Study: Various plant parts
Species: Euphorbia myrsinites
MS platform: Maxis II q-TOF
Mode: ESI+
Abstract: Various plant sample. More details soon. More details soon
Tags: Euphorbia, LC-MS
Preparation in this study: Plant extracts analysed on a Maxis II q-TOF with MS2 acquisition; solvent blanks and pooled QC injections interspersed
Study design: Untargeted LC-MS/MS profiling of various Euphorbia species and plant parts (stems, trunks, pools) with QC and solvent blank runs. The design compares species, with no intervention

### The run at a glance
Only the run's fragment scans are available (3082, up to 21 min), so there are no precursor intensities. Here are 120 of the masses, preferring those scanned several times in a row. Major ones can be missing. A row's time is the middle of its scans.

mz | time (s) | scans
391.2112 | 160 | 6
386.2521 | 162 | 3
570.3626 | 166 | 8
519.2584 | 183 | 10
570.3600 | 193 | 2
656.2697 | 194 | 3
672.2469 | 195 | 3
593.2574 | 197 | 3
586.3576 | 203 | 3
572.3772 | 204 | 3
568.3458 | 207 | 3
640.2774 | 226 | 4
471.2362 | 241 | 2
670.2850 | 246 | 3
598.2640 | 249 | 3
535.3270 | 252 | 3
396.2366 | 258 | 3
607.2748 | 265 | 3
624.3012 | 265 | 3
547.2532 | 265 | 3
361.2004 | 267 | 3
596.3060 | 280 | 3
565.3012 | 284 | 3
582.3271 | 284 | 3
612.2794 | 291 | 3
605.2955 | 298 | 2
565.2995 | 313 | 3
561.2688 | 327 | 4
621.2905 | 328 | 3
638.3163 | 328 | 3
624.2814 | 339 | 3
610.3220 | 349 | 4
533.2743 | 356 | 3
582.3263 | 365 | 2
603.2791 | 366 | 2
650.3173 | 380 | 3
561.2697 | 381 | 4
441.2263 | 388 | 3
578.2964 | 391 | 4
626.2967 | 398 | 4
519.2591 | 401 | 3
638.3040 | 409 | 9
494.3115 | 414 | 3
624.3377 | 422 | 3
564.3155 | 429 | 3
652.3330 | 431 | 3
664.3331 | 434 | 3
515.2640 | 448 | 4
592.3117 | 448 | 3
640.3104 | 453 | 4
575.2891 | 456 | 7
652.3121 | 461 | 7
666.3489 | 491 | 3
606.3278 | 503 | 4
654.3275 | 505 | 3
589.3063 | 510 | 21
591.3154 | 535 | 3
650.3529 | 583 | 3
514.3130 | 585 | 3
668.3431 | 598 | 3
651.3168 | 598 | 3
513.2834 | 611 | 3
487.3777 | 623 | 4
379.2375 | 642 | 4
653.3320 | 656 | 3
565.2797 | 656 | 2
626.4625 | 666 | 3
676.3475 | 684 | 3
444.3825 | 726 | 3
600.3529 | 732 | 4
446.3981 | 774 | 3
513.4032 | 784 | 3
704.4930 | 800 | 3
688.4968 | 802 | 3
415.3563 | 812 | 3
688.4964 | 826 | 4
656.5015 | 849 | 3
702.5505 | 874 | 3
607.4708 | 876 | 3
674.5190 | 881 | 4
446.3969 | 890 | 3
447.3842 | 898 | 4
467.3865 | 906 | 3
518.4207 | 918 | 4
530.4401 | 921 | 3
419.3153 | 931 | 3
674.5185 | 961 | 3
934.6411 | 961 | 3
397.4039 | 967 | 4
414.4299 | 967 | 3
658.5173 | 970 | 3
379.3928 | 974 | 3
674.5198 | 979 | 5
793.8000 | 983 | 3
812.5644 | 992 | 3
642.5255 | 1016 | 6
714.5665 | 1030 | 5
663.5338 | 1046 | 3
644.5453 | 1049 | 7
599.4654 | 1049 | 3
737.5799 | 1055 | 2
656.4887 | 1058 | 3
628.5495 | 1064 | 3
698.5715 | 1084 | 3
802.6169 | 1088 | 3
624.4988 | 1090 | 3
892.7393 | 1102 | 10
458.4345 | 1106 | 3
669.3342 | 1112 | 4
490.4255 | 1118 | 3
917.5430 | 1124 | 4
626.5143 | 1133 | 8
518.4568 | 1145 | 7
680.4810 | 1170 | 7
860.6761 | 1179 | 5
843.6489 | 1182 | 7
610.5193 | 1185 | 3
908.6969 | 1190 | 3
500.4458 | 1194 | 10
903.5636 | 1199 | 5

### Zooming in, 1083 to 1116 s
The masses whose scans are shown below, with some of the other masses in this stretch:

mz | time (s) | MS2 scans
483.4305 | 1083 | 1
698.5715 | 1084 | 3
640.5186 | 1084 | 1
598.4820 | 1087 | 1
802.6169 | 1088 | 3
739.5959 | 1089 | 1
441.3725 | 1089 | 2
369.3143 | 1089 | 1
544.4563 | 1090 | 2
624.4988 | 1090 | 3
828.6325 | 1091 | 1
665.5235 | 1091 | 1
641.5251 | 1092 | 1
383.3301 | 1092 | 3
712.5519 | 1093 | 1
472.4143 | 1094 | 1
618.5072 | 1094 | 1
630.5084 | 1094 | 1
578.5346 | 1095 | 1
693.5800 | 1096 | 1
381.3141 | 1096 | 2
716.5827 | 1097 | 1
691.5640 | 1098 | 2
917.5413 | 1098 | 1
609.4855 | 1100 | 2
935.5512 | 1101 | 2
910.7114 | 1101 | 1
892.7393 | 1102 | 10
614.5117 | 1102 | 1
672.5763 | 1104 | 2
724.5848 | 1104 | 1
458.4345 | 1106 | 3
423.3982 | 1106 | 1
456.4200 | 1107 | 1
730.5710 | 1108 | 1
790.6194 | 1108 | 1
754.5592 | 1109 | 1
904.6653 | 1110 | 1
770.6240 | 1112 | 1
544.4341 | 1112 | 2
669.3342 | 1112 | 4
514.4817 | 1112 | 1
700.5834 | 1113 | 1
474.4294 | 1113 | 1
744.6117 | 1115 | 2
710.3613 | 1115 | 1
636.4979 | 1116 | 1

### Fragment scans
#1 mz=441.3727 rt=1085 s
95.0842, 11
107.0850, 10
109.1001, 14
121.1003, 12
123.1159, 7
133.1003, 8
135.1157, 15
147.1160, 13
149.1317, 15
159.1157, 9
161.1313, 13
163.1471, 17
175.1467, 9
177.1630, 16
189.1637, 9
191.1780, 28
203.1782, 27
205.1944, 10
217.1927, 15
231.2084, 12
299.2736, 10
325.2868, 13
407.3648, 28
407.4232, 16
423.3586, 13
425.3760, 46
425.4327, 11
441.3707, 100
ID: Ion formula C30H49O2+; adduct and structure open. Class: Prenol lipids.
Annotated peaks:
- 95.0842 = C7H11+
- 107.0850 = C8H11+
- 109.1001 = C8H13+
- 123.1159 = C9H15+
- 135.1157 = C10H15+
- 147.1160 = C11H15+
- 159.1157 = C12H15+
- 163.1471 = C12H19+
- 175.1467 = C13H19+
- 177.1630 = C13H21+
- 189.1637 = C14H21+
- 191.1780 = C14H23+
- 203.1782 = C15H23+
- 205.1944 = C15H25+
- 217.1927 = C16H25+
- 231.2084 = C17H27+
- 299.2736 = C22H35+ (loss of C8H14O2)
- 325.2868 = C24H37+ (loss of C6H12O2)
- 423.3586 = C30H47O+ (loss of H2O)
- 441.3707 = C30H49O2+ (precursor)

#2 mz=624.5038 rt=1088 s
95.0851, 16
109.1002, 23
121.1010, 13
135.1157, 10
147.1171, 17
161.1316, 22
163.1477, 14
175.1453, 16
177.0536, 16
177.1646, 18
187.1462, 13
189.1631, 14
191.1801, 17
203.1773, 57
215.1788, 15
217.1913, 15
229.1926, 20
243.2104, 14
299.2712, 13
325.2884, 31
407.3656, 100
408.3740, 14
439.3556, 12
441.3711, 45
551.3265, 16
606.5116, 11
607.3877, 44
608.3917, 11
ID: Fragments with one fitting formula: 163.1477 C12H19+, 135.1157 C10H15+, 109.1002 C8H13+, 95.0851 C7H11+.

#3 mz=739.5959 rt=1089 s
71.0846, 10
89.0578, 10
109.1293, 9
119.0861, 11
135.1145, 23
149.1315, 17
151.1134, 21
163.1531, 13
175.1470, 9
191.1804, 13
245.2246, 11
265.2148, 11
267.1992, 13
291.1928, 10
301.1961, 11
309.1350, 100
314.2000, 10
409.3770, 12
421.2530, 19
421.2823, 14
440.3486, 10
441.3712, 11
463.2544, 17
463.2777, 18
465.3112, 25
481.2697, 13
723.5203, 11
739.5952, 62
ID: Best ion formula, uncertain: C46H79N2O5+. This ion alone may not settle the call.

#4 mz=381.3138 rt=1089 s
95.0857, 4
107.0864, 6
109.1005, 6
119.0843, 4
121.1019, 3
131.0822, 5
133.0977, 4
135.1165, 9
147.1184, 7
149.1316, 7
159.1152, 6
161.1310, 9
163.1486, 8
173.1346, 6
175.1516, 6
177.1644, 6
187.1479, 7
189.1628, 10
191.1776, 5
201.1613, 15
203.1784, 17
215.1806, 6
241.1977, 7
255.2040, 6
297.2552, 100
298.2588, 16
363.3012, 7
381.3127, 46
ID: Best ion formula, uncertain: C27H41O+.
Annotated peaks:
- 95.0857 = C7H11+
- 109.1005 = C8H13+
- 135.1165 = C10H15+
- 159.1152 = C12H15+
- 187.1479 = C14H19+ (loss of C13H22O)
- 189.1628 = C14H21+ (loss of C13H20O)
- 191.1776 = C14H23+ (loss of C13H18O)
- 203.1784 = C15H23+ (loss of C12H18O)
- 297.2552 = C22H33+ (loss of C5H8O)
- 363.3012 = C27H39+ (loss of H2O)
- 381.3127 = C27H41O+ (precursor)

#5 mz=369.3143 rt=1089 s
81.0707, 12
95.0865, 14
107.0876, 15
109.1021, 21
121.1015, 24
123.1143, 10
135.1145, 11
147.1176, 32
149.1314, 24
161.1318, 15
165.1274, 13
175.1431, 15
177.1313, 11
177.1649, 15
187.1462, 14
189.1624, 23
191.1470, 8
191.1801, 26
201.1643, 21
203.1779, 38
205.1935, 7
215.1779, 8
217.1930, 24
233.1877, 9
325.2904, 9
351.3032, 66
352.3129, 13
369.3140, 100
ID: Mass differences fit H2O to 351.3032. Fragments with one fitting formula: 165.1274 C11H17O+.

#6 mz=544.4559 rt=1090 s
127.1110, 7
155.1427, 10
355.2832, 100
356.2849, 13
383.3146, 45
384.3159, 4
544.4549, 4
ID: Ion C31H62NO6+, likely [M+NH4]+ of C31H58O6; structure open. Class: Glycerolipids.
Annotated peaks:
- 127.1110 = C8H15O+
- 155.1427 = C10H19O+
- 355.2832 = C21H39O4+ (loss of C10H23NO2)
- 383.3146 = C23H43O4+ (loss of C8H19NO2)
- 544.4549 = C31H62NO6+ (precursor)

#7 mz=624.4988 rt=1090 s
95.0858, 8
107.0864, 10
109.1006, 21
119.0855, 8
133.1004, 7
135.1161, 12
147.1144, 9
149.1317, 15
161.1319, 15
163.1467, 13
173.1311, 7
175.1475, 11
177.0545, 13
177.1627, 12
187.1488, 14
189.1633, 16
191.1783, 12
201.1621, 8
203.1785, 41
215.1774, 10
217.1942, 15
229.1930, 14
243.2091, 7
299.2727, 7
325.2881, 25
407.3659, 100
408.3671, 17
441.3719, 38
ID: Ion C40H66NO4+, likely [M+NH4]+ of C40H62O4; structure open.
Annotated peaks:
- 95.0858 = C7H11+
- 109.1006 = C8H13+
- 119.0855 = C9H11+
- 135.1161 = C10H15+
- 163.1467 = C12H19+
- 173.1311 = C13H17+
- 175.1475 = C13H19+
- 177.0545 = C10H9O3+
- 177.1627 = C13H21+
- 189.1633 = C14H21+
- 191.1783 = C14H23+
- 201.1621 = C15H21+
- 203.1785 = C15H23+
- 215.1774 = C16H23+
- 217.1942 = C16H25+
- 229.1930 = C17H25+
- 243.2091 = C18H27+
- 299.2727 = C22H35+
- 325.2881 = C24H37+
- 407.3659 = C30H47+
- 441.3719 = C30H49O2+ (loss of C10H17NO2)

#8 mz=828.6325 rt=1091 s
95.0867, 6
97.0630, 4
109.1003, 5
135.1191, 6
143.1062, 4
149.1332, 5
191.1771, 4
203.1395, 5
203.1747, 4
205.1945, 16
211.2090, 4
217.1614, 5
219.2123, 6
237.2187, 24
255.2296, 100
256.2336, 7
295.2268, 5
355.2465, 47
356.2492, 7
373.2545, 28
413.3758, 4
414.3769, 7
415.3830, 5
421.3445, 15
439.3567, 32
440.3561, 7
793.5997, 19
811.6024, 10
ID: Mass differences fit NH3 to 811.6024. Fragments with one fitting formula: 109.1003 C8H13+.

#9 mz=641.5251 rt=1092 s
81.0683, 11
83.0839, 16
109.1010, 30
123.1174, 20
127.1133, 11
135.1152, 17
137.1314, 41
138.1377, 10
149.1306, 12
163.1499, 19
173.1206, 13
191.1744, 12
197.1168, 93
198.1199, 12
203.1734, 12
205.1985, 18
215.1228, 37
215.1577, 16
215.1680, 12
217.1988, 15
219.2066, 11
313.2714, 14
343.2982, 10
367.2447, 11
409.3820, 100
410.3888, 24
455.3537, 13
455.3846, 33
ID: Fragments with one fitting formula: 137.1314 C10H17+, 109.1010 C8H13+.

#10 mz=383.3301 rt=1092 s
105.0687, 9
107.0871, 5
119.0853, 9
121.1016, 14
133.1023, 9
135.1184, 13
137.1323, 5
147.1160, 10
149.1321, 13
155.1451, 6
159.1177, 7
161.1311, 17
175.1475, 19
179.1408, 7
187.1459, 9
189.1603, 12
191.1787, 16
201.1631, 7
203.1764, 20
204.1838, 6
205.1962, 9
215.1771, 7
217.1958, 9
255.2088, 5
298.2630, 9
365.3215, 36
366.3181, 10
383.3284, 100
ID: Best ion formula, uncertain: C27H43O+. This scan alone may not settle the call.

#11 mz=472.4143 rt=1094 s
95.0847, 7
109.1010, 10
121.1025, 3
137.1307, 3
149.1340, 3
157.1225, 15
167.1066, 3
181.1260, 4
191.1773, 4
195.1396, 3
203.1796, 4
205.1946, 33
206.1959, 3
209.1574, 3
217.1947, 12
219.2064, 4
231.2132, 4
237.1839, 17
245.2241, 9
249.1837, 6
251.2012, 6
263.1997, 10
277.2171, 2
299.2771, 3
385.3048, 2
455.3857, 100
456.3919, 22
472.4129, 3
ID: Best ion formula, uncertain: C31H54NO2+.
Annotated peaks:
- 95.0847 = C7H11+
- 109.1010 = C8H13+
- 157.1225 = C9H17O2+
- 205.1946 = C15H25+
- 217.1947 = C16H25+
- 237.1839 = C15H25O2+
- 245.2241 = C18H29+
- 249.1837 = C16H25O2+
- 263.1997 = C17H27O2+
- 455.3857 = C31H51O2+ (loss of NH3)
- 472.4129 = C31H54NO2+ (precursor)

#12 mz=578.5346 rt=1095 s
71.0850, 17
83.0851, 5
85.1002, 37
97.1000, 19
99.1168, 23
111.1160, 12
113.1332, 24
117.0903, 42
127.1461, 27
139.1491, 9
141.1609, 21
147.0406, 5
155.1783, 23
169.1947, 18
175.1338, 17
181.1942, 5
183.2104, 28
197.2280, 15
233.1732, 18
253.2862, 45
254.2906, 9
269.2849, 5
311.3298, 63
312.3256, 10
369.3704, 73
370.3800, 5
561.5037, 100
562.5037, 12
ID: Ion C33H72NO6+, likely [M+NH4]+ of C33H68O6; structure open. Class: Organooxygen compounds.
Ranked candidates for C33H68O6 [M+NH4]+:
- CCCCCCCCCCCCCCCCCCOCC(C)OCC(C)OCC(C)OCC(C)OCC(C)O: 0.10
- other: 0.90
Annotated peaks:
- 71.0850 = C5H11+
- 83.0851 = C6H11+
- 85.1002 = C6H13+
- 97.1000 = C7H13+
- 99.1168 = C7H15+
- 111.1160 = C8H15+
- 117.0903 = C6H13O2+
- 155.1783 = C11H23+
- 169.1947 = C12H25+
- 175.1338 = C12H17N+•
- 181.1942 = C13H25+
- 183.2104 = C13H27+
- 233.1732 = C12H25O4+
- 311.3298 = C21H43O+
- 312.3256 = C20H42NO+
- 561.5037 = C33H69O6+ (loss of NH3)
- 562.5037 = C32H68NO6+ (loss of CH4)

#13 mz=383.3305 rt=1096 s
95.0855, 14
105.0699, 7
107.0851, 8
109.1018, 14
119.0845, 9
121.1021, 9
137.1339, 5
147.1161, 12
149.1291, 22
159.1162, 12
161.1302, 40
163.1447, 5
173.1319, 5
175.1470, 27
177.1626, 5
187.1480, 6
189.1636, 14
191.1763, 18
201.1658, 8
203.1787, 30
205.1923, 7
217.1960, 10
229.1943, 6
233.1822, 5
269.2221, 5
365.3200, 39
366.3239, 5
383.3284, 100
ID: Ion formula C27H43O+; adduct and structure open.
Annotated peaks:
- 95.0855 = C7H11+
- 105.0699 = C8H9+
- 107.0851 = C8H11+
- 119.0845 = C9H11+
- 147.1161 = C11H15+
- 159.1162 = C12H15+
- 173.1319 = C13H17+
- 175.1470 = C13H19+
- 177.1626 = C13H21+
- 187.1480 = C14H19+ (loss of C13H24O)
- 189.1636 = C14H21+ (loss of C13H22O)
- 203.1787 = C15H23+ (loss of C12H20O)
- 229.1943 = C17H25+ (loss of C10H18O)
- 365.3200 = C27H41+ (loss of H2O)
- 383.3284 = C27H43O+ (precursor)

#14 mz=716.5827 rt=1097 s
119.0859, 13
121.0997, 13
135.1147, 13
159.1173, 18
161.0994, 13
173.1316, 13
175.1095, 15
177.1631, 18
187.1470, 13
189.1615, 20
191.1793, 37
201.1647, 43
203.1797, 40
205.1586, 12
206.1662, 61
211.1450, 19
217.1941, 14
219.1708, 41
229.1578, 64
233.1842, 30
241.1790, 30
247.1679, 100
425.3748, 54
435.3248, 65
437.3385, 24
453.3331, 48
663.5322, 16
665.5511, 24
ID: Fragments with one fitting formula: 173.1316 C13H17+, 119.0859 C9H11+.

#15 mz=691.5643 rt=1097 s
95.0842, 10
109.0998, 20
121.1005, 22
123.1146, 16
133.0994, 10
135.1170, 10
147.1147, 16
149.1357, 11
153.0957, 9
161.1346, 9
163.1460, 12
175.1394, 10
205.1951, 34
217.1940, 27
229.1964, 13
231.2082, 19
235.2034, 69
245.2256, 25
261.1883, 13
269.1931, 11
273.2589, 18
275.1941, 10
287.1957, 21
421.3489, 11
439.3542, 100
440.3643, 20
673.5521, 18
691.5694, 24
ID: Best ion formula, uncertain: C46H75O4+.
Annotated peaks:
- 95.0842 = C7H11+
- 109.0998 = C8H13+
- 135.1170 = C10H15+
- 205.1951 = C15H25+
- 217.1940 = C16H25+
- 235.2034 = C16H27O+
- 245.2256 = C18H29+
- 439.3542 = C30H47O2+
- 440.3643 = C30H48O2+•
- 673.5521 = C46H73O3+ (loss of H2O)
- 691.5694 = C46H75O4+ (precursor)

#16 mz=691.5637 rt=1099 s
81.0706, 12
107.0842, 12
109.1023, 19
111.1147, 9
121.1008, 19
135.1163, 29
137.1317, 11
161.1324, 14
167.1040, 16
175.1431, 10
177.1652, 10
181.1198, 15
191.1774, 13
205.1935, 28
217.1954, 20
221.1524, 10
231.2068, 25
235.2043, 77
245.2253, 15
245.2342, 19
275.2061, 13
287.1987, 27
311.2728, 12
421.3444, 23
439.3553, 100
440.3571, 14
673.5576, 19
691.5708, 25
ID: Fragments with one fitting formula: 137.1317 C10H17+, 135.1163 C10H15+, 107.0842 C8H11+.

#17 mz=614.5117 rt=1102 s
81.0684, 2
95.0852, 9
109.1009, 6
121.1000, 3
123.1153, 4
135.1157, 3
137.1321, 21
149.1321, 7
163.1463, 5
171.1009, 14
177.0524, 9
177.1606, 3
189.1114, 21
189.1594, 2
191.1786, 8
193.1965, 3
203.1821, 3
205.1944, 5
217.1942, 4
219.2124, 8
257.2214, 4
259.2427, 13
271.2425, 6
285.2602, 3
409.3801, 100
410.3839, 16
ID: Ion C39H68NO4+, likely [M+NH4]+ of C39H64O4; structure open. Class: Prenol lipids.
Annotated peaks:
- 95.0852 = C7H11+
- 109.1009 = C8H13+
- 123.1153 = C9H15+
- 137.1321 = C10H17+
- 171.1009 = C9H15O3+
- 189.1114 = C9H17O4+
- 191.1786 = C14H23+
- 205.1944 = C15H25+
- 217.1942 = C16H25+
- 409.3801 = C30H49+

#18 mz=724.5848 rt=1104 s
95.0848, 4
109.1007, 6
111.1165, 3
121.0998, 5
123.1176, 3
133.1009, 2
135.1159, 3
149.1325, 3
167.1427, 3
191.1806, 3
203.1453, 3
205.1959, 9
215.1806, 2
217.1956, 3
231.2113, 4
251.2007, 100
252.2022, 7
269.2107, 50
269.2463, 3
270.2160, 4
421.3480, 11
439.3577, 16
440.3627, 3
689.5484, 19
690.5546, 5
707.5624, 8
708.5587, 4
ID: Mass differences fit H2O + NH3 to 689.5484. Fragments with one fitting formula: 109.1007 C8H13+.

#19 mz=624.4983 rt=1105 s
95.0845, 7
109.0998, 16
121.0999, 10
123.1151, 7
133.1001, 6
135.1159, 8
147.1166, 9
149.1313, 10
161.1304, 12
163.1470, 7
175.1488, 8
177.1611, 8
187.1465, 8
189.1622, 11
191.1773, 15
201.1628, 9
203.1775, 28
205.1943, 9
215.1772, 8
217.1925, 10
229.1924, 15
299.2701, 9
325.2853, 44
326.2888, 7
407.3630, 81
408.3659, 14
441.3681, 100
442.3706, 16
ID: Ion C40H66NO4+, likely [M+NH4]+ of C40H62O4; structure open.
Annotated peaks:
- 95.0845 = C7H11+
- 109.0998 = C8H13+
- 135.1159 = C10H15+
- 147.1166 = C11H15+
- 163.1470 = C12H19+
- 187.1465 = C14H19+
- 189.1622 = C14H21+
- 201.1628 = C15H21+
- 203.1775 = C15H23+
- 205.1943 = C15H25+
- 215.1772 = C16H23+
- 407.3630 = C30H47+
- 441.3681 = C30H49O2+ (loss of C10H17NO2)

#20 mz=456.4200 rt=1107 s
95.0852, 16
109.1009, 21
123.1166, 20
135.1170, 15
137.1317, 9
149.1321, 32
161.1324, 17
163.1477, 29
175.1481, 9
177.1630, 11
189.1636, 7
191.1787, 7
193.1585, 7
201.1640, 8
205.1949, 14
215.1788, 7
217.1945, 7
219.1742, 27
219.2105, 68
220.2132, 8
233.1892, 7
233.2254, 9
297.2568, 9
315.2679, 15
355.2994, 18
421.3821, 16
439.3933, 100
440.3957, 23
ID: Ion C31H54NO+, likely [M+NH4]+ of C31H50O; structure open.
Annotated peaks:
- 95.0852 = C7H11+
- 109.1009 = C8H13+
- 123.1166 = C9H15+
- 135.1170 = C10H15+
- 137.1317 = C10H17+
- 163.1477 = C12H19+
- 175.1481 = C13H19+
- 177.1630 = C13H21+
- 189.1636 = C14H21+
- 191.1787 = C14H23+
- 193.1585 = C13H21O+
- 201.1640 = C15H21+
- 205.1949 = C15H25+
- 215.1788 = C16H23+
- 217.1945 = C16H25+
- 219.1742 = C15H23O+
- 219.2105 = C16H27+
- 233.1892 = C16H25O+
- 233.2254 = C17H29+
- 297.2568 = C22H33+ (loss of C9H21NO)
- 315.2679 = C22H35O+ (loss of C9H19N)
- 355.2994 = C25H39O+ (loss of C6H15N)
- 421.3821 = C31H49+ (loss of H2O + NH3)
- 439.3933 = C31H51O+ (loss of NH3)

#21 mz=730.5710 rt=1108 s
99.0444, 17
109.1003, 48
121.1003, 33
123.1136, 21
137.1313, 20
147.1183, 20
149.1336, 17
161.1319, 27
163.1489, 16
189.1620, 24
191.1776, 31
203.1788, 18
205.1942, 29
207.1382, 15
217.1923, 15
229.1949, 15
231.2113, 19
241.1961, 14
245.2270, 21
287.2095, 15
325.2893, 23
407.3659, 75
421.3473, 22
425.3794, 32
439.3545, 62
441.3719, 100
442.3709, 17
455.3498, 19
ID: Fragments with one fitting formula: 137.1313 C10H17+, 109.1003 C8H13+, 99.0444 C5H7O2+.

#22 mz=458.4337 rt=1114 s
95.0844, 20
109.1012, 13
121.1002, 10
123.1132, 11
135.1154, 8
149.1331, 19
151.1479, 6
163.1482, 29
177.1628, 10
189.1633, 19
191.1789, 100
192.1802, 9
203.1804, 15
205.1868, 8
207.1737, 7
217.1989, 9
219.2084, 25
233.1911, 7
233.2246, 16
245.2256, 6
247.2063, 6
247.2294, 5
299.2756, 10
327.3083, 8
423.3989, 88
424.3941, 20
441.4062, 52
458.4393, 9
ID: Ion formula C31H56NO+; adduct and structure open.
Annotated peaks:
- 95.0844 = C7H11+
- 109.1012 = C8H13+
- 135.1154 = C10H15+
- 151.1479 = C11H19+
- 163.1482 = C12H19+
- 177.1628 = C13H21+
- 189.1633 = C14H21+
- 191.1789 = C14H23+
- 207.1737 = C14H23O+
- 219.2084 = C16H27+
- 233.2246 = C17H29+
- 245.2256 = C18H29+
- 423.3989 = C31H51+ (loss of H2O + NH3)
- 424.3941 = C30H50N+
- 441.4062 = C31H53O+ (loss of NH3)

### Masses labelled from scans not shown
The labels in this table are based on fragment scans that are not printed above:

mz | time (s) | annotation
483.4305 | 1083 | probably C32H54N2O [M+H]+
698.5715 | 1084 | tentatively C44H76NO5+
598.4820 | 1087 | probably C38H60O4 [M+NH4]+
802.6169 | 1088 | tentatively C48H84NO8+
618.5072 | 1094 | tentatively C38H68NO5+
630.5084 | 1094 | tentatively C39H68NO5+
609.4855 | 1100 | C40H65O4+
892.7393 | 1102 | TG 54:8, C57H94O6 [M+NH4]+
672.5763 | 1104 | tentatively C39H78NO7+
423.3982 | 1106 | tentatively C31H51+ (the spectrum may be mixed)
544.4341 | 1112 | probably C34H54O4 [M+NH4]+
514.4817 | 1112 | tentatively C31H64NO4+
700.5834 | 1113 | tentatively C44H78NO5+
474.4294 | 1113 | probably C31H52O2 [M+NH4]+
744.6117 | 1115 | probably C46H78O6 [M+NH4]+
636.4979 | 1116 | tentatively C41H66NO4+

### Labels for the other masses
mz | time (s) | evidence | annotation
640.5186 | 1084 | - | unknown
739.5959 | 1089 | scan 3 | tentatively C46H79N2O5+
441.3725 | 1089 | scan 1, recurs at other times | C30H49O2+ (perhaps background, or a peak's tail)
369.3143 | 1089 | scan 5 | unknown
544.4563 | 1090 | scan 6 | probably C31H58O6 [M+NH4]+
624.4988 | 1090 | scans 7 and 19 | probably C40H62O4 [M+NH4]+
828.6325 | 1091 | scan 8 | unknown
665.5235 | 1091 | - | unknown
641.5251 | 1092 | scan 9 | unknown
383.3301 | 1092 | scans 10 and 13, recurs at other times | tentatively C27H43O+ (perhaps background, or a peak's tail)
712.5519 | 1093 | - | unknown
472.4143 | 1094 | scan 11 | tentatively C31H54NO2+
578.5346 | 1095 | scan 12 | probably C33H68O6 [M+NH4]+
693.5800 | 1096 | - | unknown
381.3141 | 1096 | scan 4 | tentatively C27H41O+
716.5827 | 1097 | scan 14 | unknown
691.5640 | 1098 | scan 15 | tentatively C46H75O4+
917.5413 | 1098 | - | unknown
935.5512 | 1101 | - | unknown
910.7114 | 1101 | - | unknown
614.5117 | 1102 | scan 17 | probably C39H64O4 [M+NH4]+
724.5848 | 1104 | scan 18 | unknown
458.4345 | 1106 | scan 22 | C31H56NO+
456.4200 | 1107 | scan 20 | probably C31H50O [M+NH4]+
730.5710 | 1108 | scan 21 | unknown
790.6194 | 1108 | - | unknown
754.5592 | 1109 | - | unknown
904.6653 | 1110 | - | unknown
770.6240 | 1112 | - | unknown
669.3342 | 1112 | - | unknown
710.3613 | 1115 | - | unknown